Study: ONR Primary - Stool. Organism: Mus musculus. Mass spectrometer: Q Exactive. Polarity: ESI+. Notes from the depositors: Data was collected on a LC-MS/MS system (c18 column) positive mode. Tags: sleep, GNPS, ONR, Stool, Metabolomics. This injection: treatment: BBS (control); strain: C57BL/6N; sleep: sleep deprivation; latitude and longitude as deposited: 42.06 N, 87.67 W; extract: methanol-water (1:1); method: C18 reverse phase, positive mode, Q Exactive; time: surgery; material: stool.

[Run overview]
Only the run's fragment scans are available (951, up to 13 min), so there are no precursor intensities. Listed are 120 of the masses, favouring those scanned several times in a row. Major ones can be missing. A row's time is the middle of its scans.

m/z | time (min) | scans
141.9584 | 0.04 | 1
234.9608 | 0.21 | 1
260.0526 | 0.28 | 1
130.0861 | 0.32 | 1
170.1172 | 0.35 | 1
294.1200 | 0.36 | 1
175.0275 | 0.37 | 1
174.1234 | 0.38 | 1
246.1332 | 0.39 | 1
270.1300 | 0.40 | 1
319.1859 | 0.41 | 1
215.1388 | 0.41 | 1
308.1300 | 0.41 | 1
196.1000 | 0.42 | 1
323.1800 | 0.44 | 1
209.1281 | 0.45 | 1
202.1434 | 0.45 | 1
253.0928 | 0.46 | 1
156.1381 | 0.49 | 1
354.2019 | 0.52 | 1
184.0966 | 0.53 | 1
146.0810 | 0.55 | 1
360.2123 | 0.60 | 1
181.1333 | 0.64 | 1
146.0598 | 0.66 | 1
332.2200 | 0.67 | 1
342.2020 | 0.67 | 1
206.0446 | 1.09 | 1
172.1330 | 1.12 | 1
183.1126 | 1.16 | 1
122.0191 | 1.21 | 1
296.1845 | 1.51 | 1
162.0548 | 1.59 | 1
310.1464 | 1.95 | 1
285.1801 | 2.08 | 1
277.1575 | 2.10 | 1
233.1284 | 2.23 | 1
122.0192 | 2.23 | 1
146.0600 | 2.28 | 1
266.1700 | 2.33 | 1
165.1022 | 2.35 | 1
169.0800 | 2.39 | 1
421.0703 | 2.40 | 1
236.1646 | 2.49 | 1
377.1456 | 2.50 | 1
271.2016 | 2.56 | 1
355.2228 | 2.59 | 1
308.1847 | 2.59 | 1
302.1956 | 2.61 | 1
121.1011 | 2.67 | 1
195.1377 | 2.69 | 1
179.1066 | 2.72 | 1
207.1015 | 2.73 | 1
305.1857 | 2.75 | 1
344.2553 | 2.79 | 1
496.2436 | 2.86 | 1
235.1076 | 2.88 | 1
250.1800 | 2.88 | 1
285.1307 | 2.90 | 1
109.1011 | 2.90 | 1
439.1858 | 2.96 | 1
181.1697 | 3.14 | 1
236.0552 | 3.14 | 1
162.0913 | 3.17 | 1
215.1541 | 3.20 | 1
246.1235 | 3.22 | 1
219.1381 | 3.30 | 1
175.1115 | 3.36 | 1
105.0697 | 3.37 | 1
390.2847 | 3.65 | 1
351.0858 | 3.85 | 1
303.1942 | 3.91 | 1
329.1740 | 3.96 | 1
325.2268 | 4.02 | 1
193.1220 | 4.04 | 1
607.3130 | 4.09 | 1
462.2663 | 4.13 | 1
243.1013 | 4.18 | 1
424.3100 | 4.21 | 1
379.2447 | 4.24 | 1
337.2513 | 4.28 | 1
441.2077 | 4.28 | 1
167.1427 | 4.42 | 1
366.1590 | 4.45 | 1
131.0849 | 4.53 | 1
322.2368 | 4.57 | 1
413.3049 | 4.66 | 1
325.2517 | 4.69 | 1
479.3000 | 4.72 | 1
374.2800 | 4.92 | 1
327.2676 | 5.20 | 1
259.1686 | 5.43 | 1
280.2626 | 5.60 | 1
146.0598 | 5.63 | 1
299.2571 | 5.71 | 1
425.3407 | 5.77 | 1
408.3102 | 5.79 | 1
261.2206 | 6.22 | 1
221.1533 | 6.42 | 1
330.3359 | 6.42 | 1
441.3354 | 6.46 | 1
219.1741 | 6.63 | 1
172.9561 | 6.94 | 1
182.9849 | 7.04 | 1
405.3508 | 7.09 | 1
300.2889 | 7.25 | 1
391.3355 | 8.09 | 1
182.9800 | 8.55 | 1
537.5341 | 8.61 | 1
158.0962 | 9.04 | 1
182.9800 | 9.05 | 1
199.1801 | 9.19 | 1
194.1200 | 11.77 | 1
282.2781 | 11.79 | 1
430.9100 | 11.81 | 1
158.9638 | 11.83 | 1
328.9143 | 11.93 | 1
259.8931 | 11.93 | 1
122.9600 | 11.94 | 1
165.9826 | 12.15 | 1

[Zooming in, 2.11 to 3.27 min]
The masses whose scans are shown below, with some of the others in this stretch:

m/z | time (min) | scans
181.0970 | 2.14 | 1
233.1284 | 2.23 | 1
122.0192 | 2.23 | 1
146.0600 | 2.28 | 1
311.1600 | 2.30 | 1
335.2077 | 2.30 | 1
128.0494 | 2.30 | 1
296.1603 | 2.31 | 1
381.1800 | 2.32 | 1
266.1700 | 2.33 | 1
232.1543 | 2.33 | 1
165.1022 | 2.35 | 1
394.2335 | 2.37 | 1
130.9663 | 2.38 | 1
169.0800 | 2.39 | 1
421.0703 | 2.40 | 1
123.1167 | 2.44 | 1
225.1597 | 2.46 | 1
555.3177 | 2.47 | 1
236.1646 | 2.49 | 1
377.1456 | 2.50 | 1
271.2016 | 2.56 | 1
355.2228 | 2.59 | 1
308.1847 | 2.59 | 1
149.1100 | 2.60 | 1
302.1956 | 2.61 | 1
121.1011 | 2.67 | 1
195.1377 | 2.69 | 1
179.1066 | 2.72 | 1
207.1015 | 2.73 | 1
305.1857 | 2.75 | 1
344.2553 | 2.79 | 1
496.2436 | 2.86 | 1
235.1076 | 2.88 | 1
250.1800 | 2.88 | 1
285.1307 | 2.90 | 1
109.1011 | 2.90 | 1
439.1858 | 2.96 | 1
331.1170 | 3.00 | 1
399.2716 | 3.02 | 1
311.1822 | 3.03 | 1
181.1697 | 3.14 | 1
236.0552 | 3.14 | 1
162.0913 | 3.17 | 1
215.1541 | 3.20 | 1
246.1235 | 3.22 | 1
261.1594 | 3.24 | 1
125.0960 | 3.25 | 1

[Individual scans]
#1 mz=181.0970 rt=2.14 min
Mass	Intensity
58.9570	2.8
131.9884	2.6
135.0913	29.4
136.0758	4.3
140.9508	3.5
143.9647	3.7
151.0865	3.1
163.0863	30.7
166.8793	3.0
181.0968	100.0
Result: Ion formula C9H13N2O2+; adduct and structure open.
Peaks: 181.0968: precursor; 163.0863: C9H11N2O+ loss of H2O; 151.0865: C8H11N2O+ loss of CH2O; 136.0758: C8H10NO+ loss of CH3NO; 135.0913: C8H11N2+ loss of CH2O2

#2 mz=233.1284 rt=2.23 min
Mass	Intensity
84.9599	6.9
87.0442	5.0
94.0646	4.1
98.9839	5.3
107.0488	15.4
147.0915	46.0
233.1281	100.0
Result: Ion C13H17N2O2+, likely [M+H]+ of C13H16N2O2; structure open.
Peaks: 233.1281: precursor; 147.0915: C9H11N2+ loss of C4H6O2; 107.0488: C7H7O+; 94.0646: C6H8N+; 87.0442: C4H7O2+

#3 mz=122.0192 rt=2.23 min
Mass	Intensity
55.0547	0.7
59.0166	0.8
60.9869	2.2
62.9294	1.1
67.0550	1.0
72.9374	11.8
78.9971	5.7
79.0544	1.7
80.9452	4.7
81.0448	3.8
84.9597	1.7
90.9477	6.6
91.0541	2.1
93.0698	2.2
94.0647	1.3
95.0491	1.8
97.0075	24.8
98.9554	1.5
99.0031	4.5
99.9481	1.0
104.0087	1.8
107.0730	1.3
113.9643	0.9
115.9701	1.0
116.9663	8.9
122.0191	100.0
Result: Reads as inorganic or metal-containing ion. A better scan would help confirm this.

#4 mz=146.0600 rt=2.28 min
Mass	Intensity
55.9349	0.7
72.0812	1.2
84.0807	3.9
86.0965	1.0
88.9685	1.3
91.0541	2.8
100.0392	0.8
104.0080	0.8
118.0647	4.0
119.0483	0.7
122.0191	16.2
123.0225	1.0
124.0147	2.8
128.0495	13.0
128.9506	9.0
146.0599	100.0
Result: Ion formula C9H8NO+; adduct and structure open.

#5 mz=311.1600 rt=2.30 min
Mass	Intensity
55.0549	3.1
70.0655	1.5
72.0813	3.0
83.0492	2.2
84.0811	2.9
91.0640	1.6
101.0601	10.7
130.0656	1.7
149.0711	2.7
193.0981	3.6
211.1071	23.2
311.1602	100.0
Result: Tentative composition C15H23N2O5+. A better scan would help confirm this.
Peaks: 311.1602: precursor; 211.1071: C10H15N2O3+; 149.0711: C8H9N2O+; 130.0656: C9H8N+; 101.0601: C5H9O2+; 84.0811: C5H10N+; 83.0492: C5H7O+; 72.0813: C4H10N+; 70.0655: C4H8N+; 55.0549: C4H7+

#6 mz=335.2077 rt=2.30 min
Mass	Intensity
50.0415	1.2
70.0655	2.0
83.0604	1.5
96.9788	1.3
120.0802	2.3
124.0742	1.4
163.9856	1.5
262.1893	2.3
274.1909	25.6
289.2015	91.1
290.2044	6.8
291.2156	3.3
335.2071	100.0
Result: Losses from the precursor: CH2O2 to 289.2015. Tentative formulas, best first: C17H27N4O3+ 0.74. Top candidate: [M+H]+ of C17H26N4O3. Under C17H27N4O3+: assigned ions: 289.2015 C16H25N4O+, 274.1909 C16H24N3O+.

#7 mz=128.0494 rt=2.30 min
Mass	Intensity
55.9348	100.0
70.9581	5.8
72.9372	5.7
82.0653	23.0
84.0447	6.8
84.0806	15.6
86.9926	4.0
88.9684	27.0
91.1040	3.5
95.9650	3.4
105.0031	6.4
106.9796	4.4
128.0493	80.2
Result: Ion formula C9H6N+; adduct and structure open. This ion alone may not settle the call. Much of the strong signal is not assigned to this ion.

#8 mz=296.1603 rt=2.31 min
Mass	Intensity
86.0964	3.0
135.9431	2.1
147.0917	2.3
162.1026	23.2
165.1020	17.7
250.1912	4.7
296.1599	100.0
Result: Tentative composition C14H22N3O4+. A better scan would help confirm this.
Ranked candidates for C14H18N2O4 [M+NH4]+: tyrosyl-proline, NC(Cc1ccc(O)cc1)C(=O)N1CCCC1C(=O)O (0.12); prolyltyrosine, O=C(O)C(Cc1ccc(O)cc1)NC(=O)C1CCCN1 (0.04); not listed (0.84)
Peaks: 296.1599: precursor; 165.1020: C9H13N2O+; 162.1026: C9H12N3+; 147.0917: C9H11N2+; 86.0964: C5H12N+

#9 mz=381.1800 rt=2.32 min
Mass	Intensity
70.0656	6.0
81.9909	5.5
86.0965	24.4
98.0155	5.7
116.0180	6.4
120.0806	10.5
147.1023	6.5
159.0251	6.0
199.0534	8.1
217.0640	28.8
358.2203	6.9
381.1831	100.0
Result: Tentative formulas, best first: C22H25N2O4+ 0.77. Top candidate: [M+H]+ of C22H24N2O4. Under C22H25N2O4+: peaks explained: 217.0640 C16H9O+, 147.1023 C7H15O3+, 120.0806 C8H10N+, 86.0965 C5H12N+, 70.0656 C4H8N+.

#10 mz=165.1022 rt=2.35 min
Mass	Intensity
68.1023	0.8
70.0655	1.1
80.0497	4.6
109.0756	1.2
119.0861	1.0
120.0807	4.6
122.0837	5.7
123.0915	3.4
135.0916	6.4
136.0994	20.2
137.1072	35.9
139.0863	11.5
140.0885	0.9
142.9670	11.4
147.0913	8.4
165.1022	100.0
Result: Ion formula C9H13N2O+; adduct and structure open.
Peaks: 165.1022: precursor; 147.0913: C9H11N2+ loss of H2O; 139.0863: C7H11N2O+ loss of C2H2; 137.1072: C8H13N2+ loss of CO; 136.0994: C8H12N2+•; 135.0916: C8H11N2+ loss of CH2O; 123.0915: C7H11N2+ loss of C2H2O; 122.0837: C7H10N2+•; 120.0807: C8H10N+ loss of CH3NO; 80.0497: C5H6N+ loss of C4H7NO

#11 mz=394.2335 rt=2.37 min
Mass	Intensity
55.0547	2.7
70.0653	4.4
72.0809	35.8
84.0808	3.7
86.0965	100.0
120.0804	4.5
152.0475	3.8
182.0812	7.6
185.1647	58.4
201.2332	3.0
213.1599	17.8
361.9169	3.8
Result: Tentatively Leu-Val-Tyr, CC(C)CC(N)C(=O)NC(C(=O)NC(Cc1ccc(O)cc1)C(=O)O)C(C)C or a related isomer (C20H31N3O5, [M+H]+). Likely class: Polypeptides.
Ranked candidates for C20H31N3O5 [M+H]+: Leu-Val-Tyr, CC(C)CC(N)C(=O)NC(C(=O)NC(Cc1ccc(O)cc1)C(=O)O)C(C)C (0.41); Ile-Val-Tyr, CCC(C)C(N)C(=O)NC(C(=O)NC(Cc1ccc(O)cc1)C(=O)O)C(C)C (0.12); not listed (0.47)
Peaks: 213.1599: C11H21N2O2+; 185.1647: C10H21N2O+; 182.0812: C9H12NO3+; 120.0804: C8H10N+; 86.0965: C5H12N+; 72.0809: C4H10N+; 70.0653: C4H8N+

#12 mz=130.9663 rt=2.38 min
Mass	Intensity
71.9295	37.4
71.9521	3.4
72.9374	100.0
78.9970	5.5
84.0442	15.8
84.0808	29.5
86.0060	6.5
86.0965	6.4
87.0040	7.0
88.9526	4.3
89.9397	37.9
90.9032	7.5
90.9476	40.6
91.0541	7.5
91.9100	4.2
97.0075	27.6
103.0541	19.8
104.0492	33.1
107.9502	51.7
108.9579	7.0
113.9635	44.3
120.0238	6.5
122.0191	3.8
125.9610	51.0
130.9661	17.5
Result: Reads as inorganic or metal-containing ion.

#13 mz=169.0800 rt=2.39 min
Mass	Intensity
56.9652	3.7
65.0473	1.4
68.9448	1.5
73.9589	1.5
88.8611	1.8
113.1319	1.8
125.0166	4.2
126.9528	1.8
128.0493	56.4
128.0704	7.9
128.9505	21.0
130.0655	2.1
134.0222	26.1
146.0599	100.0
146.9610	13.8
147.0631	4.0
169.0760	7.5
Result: Unassigned.

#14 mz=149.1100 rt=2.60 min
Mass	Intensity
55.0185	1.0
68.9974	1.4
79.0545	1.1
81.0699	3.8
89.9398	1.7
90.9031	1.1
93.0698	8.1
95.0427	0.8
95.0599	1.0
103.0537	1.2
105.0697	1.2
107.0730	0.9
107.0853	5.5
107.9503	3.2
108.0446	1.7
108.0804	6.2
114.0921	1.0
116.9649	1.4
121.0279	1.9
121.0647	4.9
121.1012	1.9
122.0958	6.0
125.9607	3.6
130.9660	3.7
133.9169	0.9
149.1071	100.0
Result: No annotation.

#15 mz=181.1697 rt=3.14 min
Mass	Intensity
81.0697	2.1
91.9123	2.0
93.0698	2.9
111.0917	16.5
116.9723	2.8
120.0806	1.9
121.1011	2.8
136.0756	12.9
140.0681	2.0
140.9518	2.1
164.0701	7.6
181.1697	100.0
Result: Ion C11H21N2+, likely [M+H]+ of C11H20N2; structure open.

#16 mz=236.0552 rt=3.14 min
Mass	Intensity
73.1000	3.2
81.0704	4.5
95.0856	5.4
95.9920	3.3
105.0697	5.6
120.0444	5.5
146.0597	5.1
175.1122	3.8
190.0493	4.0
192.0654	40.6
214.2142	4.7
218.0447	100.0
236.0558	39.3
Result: Ion C11H10NO5+, likely [M+H]+ of C11H9NO5; structure open.
Peaks: 236.0558: precursor; 218.0447: C11H8NO4+ loss of H2O; 192.0654: C10H10NO3+ loss of CO2; 146.0597: C9H8NO+ loss of C2H2O4; 120.0444: C7H6NO+; 105.0697: C8H9+

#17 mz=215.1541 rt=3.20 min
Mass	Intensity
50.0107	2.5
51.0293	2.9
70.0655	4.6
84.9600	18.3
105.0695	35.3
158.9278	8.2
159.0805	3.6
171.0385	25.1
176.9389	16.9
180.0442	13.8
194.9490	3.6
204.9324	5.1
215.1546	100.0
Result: Ion C14H19N2+, likely [M+H]+ of C14H18N2; structure open.

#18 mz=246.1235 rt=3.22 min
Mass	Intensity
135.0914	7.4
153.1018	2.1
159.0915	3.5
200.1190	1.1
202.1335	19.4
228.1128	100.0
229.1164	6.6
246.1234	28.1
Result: Ion C13H16N3O2+, likely [M+H]+ of C13H15N3O2; structure open.
Peaks: 246.1234: precursor; 228.1128: C13H14N3O+ loss of H2O; 202.1335: C12H16N3+ loss of CO2; 135.0914: C8H11N2+

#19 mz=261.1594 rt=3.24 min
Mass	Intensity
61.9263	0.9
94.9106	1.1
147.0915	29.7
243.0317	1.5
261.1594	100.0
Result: Ion C15H21N2O2+, likely [M+H]+ of C15H20N2O2; structure open.
Peaks: 261.1594: precursor; 147.0915: C9H11N2+

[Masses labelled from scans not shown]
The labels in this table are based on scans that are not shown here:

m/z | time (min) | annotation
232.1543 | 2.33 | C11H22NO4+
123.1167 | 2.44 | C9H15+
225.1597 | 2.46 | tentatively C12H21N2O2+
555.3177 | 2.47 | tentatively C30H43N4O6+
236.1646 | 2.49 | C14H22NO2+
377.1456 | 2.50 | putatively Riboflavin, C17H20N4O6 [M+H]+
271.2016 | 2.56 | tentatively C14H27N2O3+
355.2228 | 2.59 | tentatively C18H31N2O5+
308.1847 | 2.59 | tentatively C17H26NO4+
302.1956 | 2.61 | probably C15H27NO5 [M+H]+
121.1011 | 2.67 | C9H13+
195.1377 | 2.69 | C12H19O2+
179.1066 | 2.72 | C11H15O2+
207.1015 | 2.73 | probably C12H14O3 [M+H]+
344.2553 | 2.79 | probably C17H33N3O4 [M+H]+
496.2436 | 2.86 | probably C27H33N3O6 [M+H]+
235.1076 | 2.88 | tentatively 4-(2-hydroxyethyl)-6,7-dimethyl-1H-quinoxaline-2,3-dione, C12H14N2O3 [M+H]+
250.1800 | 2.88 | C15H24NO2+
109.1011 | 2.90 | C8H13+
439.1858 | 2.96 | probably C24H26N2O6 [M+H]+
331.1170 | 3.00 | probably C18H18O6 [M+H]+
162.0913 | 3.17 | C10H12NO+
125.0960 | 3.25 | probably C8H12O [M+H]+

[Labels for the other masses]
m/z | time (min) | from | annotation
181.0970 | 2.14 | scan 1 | C9H13N2O2+
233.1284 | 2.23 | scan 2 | probably C13H16N2O2 [M+H]+
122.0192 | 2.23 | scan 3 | probably an inorganic or metal-containing ion
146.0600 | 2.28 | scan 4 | probably C9H8NO+
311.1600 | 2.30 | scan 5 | tentatively C15H23N2O5+
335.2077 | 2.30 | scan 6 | no label
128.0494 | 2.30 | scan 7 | probably C9H6N+ (the spectrum may be mixed)
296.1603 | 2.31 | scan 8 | tentatively C14H22N3O4+
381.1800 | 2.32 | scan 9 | no label
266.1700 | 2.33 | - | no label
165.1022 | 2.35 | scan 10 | C9H13N2O+
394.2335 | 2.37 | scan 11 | tentatively Leu-Val-Tyr or an isomer, C20H31N3O5 [M+H]+
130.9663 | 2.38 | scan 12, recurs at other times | probably an inorganic or metal-containing ion (perhaps background, or a peak's tail)
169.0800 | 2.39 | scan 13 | no label
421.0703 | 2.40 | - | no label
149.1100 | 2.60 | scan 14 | no label
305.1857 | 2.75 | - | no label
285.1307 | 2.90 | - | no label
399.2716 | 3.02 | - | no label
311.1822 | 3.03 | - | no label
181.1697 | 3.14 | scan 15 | probably C11H20N2 [M+H]+
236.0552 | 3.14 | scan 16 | probably C11H9NO5 [M+H]+
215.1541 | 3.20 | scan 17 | probably C14H18N2 [M+H]+
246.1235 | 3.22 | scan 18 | probably C13H15N3O2 [M+H]+
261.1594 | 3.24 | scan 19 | probably C15H20N2O2 [M+H]+